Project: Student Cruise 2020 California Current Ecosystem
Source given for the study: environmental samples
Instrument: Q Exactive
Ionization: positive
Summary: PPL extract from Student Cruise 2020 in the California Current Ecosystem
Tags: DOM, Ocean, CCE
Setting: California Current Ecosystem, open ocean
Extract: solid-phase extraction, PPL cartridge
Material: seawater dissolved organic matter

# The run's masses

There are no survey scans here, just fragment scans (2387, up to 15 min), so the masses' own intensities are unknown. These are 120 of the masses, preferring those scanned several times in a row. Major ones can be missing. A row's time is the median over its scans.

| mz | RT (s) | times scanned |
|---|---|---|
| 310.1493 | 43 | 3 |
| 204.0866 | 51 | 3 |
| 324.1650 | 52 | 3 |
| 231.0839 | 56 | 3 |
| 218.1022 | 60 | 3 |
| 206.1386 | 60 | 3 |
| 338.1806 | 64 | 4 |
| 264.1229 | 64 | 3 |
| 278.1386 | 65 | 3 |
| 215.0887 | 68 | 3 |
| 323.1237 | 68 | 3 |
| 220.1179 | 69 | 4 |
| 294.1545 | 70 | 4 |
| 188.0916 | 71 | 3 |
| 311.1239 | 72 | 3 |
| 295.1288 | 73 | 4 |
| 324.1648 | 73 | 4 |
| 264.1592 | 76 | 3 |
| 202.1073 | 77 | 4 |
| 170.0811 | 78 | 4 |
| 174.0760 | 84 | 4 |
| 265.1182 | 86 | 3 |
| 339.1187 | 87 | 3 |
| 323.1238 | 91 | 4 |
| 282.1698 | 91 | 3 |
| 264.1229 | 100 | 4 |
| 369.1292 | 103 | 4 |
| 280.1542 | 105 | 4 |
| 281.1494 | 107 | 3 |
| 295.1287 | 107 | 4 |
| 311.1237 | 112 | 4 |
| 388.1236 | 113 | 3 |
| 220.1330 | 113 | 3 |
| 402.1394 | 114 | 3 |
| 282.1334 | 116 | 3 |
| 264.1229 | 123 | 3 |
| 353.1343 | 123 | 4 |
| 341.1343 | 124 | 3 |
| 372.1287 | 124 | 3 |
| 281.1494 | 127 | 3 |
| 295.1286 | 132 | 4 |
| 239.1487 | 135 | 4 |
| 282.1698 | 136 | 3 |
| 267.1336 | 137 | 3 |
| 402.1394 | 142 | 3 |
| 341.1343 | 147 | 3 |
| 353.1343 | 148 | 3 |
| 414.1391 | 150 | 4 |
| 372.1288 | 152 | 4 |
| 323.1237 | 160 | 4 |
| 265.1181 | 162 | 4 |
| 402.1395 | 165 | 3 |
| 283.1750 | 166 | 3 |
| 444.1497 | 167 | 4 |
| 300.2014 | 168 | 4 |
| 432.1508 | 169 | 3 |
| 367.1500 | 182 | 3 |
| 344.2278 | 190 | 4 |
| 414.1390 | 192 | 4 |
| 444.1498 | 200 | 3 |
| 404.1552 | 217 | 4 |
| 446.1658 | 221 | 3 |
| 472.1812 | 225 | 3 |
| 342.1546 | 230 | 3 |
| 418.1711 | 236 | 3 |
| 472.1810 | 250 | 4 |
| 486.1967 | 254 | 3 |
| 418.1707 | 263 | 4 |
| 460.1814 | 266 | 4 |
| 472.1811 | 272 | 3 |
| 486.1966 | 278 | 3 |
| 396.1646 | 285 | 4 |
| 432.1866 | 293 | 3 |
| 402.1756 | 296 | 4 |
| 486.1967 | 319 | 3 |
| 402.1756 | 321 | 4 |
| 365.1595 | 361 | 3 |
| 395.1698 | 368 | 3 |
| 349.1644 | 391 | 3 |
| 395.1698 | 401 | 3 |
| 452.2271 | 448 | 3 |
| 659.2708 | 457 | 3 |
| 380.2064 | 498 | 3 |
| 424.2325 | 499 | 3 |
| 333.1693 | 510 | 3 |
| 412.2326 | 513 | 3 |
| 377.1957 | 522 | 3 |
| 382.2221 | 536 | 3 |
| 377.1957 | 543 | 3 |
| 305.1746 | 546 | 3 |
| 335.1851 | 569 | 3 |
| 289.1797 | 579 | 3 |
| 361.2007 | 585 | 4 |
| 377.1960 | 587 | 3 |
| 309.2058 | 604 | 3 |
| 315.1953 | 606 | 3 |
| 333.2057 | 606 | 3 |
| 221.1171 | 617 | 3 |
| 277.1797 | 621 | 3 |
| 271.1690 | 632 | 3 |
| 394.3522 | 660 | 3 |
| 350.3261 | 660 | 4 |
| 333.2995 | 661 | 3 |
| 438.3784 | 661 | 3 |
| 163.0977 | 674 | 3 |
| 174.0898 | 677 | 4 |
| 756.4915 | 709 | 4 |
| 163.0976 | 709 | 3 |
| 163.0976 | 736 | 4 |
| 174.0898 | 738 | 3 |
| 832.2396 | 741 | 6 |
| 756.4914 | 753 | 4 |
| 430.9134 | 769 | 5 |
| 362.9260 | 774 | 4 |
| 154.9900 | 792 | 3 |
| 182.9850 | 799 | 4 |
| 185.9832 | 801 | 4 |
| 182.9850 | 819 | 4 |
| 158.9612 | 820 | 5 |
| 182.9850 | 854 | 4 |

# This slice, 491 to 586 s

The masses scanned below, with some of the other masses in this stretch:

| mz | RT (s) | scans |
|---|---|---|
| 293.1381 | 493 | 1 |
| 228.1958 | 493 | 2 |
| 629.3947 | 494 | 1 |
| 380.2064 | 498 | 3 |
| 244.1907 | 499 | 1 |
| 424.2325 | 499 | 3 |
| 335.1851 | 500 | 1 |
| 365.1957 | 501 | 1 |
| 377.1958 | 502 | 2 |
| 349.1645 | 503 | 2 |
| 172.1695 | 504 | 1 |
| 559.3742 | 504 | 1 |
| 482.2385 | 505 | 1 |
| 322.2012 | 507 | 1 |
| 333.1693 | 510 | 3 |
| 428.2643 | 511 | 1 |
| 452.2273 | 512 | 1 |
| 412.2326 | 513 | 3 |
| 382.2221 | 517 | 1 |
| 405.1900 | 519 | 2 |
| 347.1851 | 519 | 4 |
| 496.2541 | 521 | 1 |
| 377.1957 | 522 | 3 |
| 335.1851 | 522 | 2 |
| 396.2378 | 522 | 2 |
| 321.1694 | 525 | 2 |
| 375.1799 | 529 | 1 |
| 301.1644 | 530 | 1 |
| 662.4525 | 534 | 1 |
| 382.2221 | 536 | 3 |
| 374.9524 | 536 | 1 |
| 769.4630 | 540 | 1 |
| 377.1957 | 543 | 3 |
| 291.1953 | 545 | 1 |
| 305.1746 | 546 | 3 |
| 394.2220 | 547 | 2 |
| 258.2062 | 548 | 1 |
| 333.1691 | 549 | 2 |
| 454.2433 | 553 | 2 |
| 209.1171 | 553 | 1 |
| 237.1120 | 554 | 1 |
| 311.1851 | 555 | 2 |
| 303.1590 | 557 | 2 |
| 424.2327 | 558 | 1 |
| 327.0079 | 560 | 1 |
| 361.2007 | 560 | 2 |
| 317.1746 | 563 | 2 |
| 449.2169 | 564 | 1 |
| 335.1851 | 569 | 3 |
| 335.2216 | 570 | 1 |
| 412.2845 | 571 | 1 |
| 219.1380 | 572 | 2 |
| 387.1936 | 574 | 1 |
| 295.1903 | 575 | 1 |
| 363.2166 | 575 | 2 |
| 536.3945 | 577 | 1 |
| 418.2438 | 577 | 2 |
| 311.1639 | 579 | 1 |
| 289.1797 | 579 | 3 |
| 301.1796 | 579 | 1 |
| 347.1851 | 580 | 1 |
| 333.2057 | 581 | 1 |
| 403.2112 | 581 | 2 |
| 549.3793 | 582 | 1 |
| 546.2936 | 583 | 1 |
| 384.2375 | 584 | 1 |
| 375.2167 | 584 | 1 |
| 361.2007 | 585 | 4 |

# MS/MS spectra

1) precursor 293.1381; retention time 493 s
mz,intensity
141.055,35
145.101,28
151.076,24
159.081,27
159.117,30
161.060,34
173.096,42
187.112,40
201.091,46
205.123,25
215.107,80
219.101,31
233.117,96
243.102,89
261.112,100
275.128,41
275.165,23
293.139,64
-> The ion is C16H21O5+.

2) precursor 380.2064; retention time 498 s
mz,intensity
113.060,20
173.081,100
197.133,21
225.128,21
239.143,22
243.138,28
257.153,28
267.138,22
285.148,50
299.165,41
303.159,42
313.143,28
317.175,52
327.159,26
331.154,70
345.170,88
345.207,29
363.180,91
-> Fragment formulas: 363.180 C20H27O6+, 345.170 C20H25O5+, 331.154 C19H23O5+, 317.175 C19H25O4+, 285.148 C18H21O3+, 173.081 C8H13O4+. Likely formula C20H26O6 ([M+NH4]+, ion C20H30NO6+).

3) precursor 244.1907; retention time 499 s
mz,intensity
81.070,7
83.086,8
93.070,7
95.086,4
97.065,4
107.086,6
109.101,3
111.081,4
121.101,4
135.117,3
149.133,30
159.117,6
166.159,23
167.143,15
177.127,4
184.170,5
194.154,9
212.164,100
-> Fragment formulas: 212.164 C12H22NO2+, 149.133 C11H17+. Likely formula C13H25NO3 ([M+H]+, ion C13H26NO3+). Likely class: Fatty Acyls.

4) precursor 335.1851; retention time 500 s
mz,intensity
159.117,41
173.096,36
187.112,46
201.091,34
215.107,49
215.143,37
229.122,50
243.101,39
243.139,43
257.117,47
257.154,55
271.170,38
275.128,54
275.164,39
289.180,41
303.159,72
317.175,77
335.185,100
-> Fragments: 317.175 C19H25O4+, 303.159 C18H23O4+, 275.128 C16H19O4+, 257.154 C17H21O2+, 229.122 C15H17O2+, 215.107 C14H15O2+. The ion is C19H27O5+.

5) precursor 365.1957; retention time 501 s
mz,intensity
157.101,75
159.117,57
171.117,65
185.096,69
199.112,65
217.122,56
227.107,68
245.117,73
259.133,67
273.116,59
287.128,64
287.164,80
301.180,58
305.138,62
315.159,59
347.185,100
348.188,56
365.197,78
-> Assigned ions: 347.185 C20H27O5+, 287.164 C18H23O3+, 245.117 C15H17O3+, 157.101 C12H13+. The ion is C20H29O6+.

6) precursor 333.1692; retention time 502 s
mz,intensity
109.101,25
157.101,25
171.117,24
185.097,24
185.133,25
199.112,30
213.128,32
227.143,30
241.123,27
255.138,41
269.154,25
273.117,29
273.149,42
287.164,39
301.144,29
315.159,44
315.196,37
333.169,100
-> Assigned ions: 315.159 C19H23O4+, 287.164 C18H23O3+, 273.149 C17H21O3+, 255.138 C17H19O2+, 213.128 C15H17O+, 199.112 C14H15O+. The ion is C19H25O5+.

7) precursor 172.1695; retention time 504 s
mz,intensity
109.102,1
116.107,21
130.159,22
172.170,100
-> Assigned ions: 130.159 C8H20N+, 116.107 C6H14NO+. Likely formula C10H21NO ([M+H]+, ion C10H22NO+). Likely class: Carboxylic acids and derivatives.
Possible structures for C10H21NO [M+H]+ (probability):
17% N,N-Dibutylacetamide, CCCCN(CCCC)C(C)=O
83% not listed

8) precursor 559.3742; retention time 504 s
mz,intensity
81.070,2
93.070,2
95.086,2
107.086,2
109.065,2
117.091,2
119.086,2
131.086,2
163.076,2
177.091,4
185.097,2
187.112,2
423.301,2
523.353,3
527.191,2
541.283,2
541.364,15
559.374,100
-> Fragment formulas: 541.364 C32H49N2O5+, 523.353 C32H47N2O4+, 177.091 C11H13O2+, 95.086 C7H11+. Tentative composition C32H51N2O6+.

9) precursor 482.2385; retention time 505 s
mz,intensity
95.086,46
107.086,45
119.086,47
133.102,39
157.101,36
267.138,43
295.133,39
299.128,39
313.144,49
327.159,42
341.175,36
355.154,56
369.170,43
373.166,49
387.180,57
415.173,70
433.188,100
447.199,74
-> Assigned product ions: 433.188 C23H29O8+, 373.166 C21H25O6+, 355.154 C21H23O5+, 119.086 C9H11+. Likely formula C24H32O9 ([M+NH4]+, ion C24H36NO9+).

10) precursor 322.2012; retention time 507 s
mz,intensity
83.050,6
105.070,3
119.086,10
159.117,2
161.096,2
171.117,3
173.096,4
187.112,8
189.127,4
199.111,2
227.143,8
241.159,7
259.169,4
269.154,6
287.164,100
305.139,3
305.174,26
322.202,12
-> Fragment formulas: 305.174 C18H25O4+, 287.164 C18H23O3+, 119.086 C9H11+. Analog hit: Psilostachyin B | C=C1C(=O)OC2C1CCC(C)=C1CCC(=O)OC12C | [M+NH4]+ | delta +42.0470 | +C3H6. 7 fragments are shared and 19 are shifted. Ion C18H28NO4+, neutral C18H24O4. Treat the relationship as a lead only.

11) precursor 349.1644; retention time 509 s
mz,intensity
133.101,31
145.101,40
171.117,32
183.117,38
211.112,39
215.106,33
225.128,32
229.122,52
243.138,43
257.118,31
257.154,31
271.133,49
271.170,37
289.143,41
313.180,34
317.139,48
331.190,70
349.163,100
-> Precursor loses CH4O to 317.139, C2H4O2 to 289.143. Fragments: 317.139 C18H21O5+, 289.143 C17H21O4+, 271.133 C17H19O3+, 243.138 C16H19O2+, 229.122 C15H17O2+, 145.101 C11H13+. The ion is C19H25O6+.

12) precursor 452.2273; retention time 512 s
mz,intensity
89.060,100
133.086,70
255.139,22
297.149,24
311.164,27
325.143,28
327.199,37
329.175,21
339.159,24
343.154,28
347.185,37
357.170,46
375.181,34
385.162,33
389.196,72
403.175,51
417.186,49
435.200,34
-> Fragment formulas: 403.175 C22H27O7+, 389.196 C22H29O6+, 133.086 C6H13O3+, 89.060 C4H9O2+. Likely formula C23H30O8 ([M+NH4]+, ion C23H34NO8+). Likely class: Prenol lipids.

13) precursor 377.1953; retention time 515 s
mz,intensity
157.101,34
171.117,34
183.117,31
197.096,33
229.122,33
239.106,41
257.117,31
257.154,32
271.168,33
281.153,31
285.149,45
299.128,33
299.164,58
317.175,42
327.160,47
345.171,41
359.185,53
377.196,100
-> Assigned product ions: 359.185 C21H27O5+, 327.160 C20H23O4+, 299.164 C19H23O3+. The ion is C21H29O6+.

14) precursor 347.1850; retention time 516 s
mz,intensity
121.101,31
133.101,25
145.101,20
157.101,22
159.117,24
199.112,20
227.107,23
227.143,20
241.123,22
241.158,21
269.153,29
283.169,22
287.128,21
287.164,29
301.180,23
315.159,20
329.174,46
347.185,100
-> The ion is C20H27O5+.

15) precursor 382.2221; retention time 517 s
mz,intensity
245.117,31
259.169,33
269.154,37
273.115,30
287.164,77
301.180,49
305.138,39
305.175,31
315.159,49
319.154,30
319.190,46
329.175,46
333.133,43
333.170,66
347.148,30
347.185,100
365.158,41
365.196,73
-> Fragments: 365.196 C20H29O6+, 347.185 C20H27O5+, 333.170 C19H25O5+, 287.164 C18H23O3+. Likely formula C20H28O6 ([M+NH4]+, ion C20H32NO6+).

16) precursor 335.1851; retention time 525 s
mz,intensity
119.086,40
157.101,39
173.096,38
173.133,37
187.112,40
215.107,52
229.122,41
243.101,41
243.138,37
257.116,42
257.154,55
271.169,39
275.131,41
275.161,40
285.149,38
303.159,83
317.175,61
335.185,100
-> Assigned product ions: 317.175 C19H25O4+, 303.159 C18H23O4+. The ion is C19H27O5+.

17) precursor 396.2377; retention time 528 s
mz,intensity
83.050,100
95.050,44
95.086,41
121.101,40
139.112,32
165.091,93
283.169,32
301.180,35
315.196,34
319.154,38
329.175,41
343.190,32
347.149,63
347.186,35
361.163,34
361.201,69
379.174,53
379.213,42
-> Fragments: 165.091 C10H13O2+, 83.050 C5H7O+. Likely formula C21H30O6 ([M+NH4]+, ion C21H34NO6+).

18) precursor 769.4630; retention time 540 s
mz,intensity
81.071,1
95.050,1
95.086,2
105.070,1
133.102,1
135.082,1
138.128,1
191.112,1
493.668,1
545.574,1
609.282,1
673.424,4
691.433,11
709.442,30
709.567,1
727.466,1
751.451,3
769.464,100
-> Precursor loses C2H4O2 to 709.442. Fragments with one fitting formula: 95.086 C7H11+. No formula scored well. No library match.

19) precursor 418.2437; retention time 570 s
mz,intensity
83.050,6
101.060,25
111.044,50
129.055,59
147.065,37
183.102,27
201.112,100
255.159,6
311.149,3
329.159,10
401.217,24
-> Fragments: 201.112 C10H17O4+, 147.065 C6H11O4+, 129.055 C6H9O3+, 111.044 C6H7O2+. Formula C20H32O8, ion [M+NH4]+. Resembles (AA-BD)2 cylic (O=C1CCCCC(=O)OCCCCOC(=O)CCCCC(=O)OCCCCO1) but not peak for peak; possibly an isomer.

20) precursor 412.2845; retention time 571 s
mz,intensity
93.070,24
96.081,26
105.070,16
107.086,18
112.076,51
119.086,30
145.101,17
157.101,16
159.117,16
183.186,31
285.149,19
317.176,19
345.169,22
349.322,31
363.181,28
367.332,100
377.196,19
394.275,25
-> Precursor loses H2O to 394.275. Tentative composition C26H38NO3+. This scan alone may not settle the call.

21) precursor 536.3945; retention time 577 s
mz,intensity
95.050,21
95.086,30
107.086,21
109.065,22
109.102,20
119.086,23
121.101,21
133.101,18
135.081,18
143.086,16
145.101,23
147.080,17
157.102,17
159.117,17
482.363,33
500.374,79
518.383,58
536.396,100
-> Assigned product ions: 518.383 C31H52NO5+, 500.374 C31H50NO4+, 482.363 C31H48NO3+, 95.086 C7H11+. Likely formula C31H53NO6 ([M+H]+, ion C31H54NO6+).

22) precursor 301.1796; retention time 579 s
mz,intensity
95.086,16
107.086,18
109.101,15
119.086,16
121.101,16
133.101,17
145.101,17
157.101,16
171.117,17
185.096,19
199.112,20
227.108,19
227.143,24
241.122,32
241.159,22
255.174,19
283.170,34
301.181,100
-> The ion is C19H25O3+.

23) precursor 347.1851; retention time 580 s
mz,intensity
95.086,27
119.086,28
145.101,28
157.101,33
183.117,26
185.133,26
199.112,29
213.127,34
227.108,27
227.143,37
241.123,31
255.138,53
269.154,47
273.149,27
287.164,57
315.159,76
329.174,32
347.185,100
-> Peaks explained: 315.159 C19H23O4+, 287.164 C18H23O3+, 269.154 C18H21O2+, 255.138 C17H19O2+, 227.143 C16H19O+, 213.127 C15H17O+. The ion is C20H27O5+.

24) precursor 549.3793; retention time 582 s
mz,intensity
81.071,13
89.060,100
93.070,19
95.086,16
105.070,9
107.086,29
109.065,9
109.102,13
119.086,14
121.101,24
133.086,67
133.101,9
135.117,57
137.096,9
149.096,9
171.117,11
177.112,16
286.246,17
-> Fragments with one fitting formula: 135.117 C10H15+, 133.086 C6H13O3+, 121.101 C9H13+, 107.086 C8H11+, 89.060 C4H9O2+. Commonly read as 133.086 (polyethylene glycol unit), 89.060 (polyethylene glycol unit), though other structures fit. Ranked ion formulas (unconfirmed): C32H53O7+ 0.61. If right, neutral C32H52O7, [M+H]+. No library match. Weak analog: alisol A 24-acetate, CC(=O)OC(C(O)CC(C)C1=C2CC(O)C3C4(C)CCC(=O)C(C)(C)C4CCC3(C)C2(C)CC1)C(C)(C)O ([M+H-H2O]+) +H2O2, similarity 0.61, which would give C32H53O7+.

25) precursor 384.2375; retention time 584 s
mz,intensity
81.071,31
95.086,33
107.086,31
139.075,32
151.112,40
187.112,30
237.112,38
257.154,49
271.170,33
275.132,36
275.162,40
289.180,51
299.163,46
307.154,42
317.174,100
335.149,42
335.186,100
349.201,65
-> Assigned product ions: 349.201 C20H29O5+, 335.186 C19H27O5+, 317.174 C19H25O4+. Likely formula C20H30O6 ([M+NH4]+, ion C20H34NO6+).

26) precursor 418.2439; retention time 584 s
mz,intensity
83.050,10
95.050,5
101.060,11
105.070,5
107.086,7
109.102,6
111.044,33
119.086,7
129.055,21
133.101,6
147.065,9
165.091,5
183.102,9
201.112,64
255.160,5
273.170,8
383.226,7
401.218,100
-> Assigned product ions: 401.218 C20H33O8+, 201.112 C10H17O4+, 129.055 C6H9O3+, 111.044 C6H7O2+, 101.060 C5H9O2+, 83.050 C5H7O+. The ion is C20H36NO8+.

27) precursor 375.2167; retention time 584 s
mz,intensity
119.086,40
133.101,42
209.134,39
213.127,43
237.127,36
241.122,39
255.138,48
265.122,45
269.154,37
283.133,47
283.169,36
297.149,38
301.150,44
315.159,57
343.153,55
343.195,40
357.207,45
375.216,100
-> Fragment formulas: 315.159 C19H23O4+, 255.138 C17H19O2+. The ion is C22H31O5+.

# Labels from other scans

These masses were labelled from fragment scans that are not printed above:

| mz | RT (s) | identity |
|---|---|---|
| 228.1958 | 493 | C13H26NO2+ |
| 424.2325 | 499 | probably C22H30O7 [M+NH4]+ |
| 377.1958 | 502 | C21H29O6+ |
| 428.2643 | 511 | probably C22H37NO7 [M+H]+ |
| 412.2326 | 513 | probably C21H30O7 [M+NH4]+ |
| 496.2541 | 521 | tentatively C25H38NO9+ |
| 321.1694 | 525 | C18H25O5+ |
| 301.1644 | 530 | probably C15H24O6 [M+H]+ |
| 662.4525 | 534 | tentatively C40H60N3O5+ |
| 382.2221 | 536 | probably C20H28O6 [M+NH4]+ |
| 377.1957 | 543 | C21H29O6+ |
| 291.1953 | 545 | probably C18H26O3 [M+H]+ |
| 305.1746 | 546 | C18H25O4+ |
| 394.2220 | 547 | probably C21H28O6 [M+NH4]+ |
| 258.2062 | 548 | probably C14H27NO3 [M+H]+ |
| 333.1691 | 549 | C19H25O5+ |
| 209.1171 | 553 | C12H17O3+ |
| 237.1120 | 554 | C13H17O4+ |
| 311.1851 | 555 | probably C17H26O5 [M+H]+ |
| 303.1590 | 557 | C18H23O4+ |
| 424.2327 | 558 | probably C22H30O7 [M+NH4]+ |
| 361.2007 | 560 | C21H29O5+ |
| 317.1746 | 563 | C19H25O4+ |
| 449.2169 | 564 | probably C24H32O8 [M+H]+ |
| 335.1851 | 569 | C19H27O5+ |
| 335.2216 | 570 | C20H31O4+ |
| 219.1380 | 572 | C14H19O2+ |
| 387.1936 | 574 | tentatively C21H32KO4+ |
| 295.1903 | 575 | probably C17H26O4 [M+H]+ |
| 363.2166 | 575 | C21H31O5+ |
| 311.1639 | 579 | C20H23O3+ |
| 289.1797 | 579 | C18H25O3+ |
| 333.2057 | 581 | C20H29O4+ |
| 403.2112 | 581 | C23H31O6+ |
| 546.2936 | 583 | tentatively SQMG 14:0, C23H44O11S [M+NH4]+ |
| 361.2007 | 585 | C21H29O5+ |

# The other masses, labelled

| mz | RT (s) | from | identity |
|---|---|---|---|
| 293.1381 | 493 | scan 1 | C16H21O5+ |
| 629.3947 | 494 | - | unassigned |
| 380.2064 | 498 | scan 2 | probably C20H26O6 [M+NH4]+ |
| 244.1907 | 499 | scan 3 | probably C13H25NO3 [M+H]+ |
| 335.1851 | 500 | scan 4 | C19H27O5+ |
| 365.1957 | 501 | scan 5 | C20H29O6+ |
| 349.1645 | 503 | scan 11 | C19H25O6+ |
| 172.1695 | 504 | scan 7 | probably C10H21NO [M+H]+ |
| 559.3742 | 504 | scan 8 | tentatively C32H51N2O6+ |
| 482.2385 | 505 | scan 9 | probably C24H32O9 [M+NH4]+ |
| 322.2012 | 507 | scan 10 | probably C18H24O4 [M+NH4]+ |
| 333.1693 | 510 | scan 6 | C19H25O5+ |
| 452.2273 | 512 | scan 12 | probably C23H30O8 [M+NH4]+ |
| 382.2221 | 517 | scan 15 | probably C20H28O6 [M+NH4]+ |
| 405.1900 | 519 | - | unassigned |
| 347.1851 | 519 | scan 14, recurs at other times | C20H27O5+ (perhaps background, or a peak's tail) |
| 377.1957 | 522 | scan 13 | C21H29O6+ |
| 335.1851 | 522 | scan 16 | C19H27O5+ |
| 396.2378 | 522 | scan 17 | probably C21H30O6 [M+NH4]+ |
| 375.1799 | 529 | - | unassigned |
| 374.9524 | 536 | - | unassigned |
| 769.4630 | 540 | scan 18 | unassigned |
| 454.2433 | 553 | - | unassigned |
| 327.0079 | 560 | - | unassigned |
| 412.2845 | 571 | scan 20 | tentatively C26H38NO3+ |
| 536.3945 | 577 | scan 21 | probably C31H53NO6 [M+H]+ |
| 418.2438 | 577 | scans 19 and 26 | tentatively (AA-BD)2 cylic or an isomer, C20H32O8 [M+NH4]+, usually a lab contaminant |
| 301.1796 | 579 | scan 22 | C19H25O3+ |
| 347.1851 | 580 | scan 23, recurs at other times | C20H27O5+ (perhaps background, or a peak's tail) |
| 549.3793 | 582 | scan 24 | unassigned |
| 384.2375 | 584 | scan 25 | probably C20H30O6 [M+NH4]+ |
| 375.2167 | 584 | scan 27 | C22H31O5+ |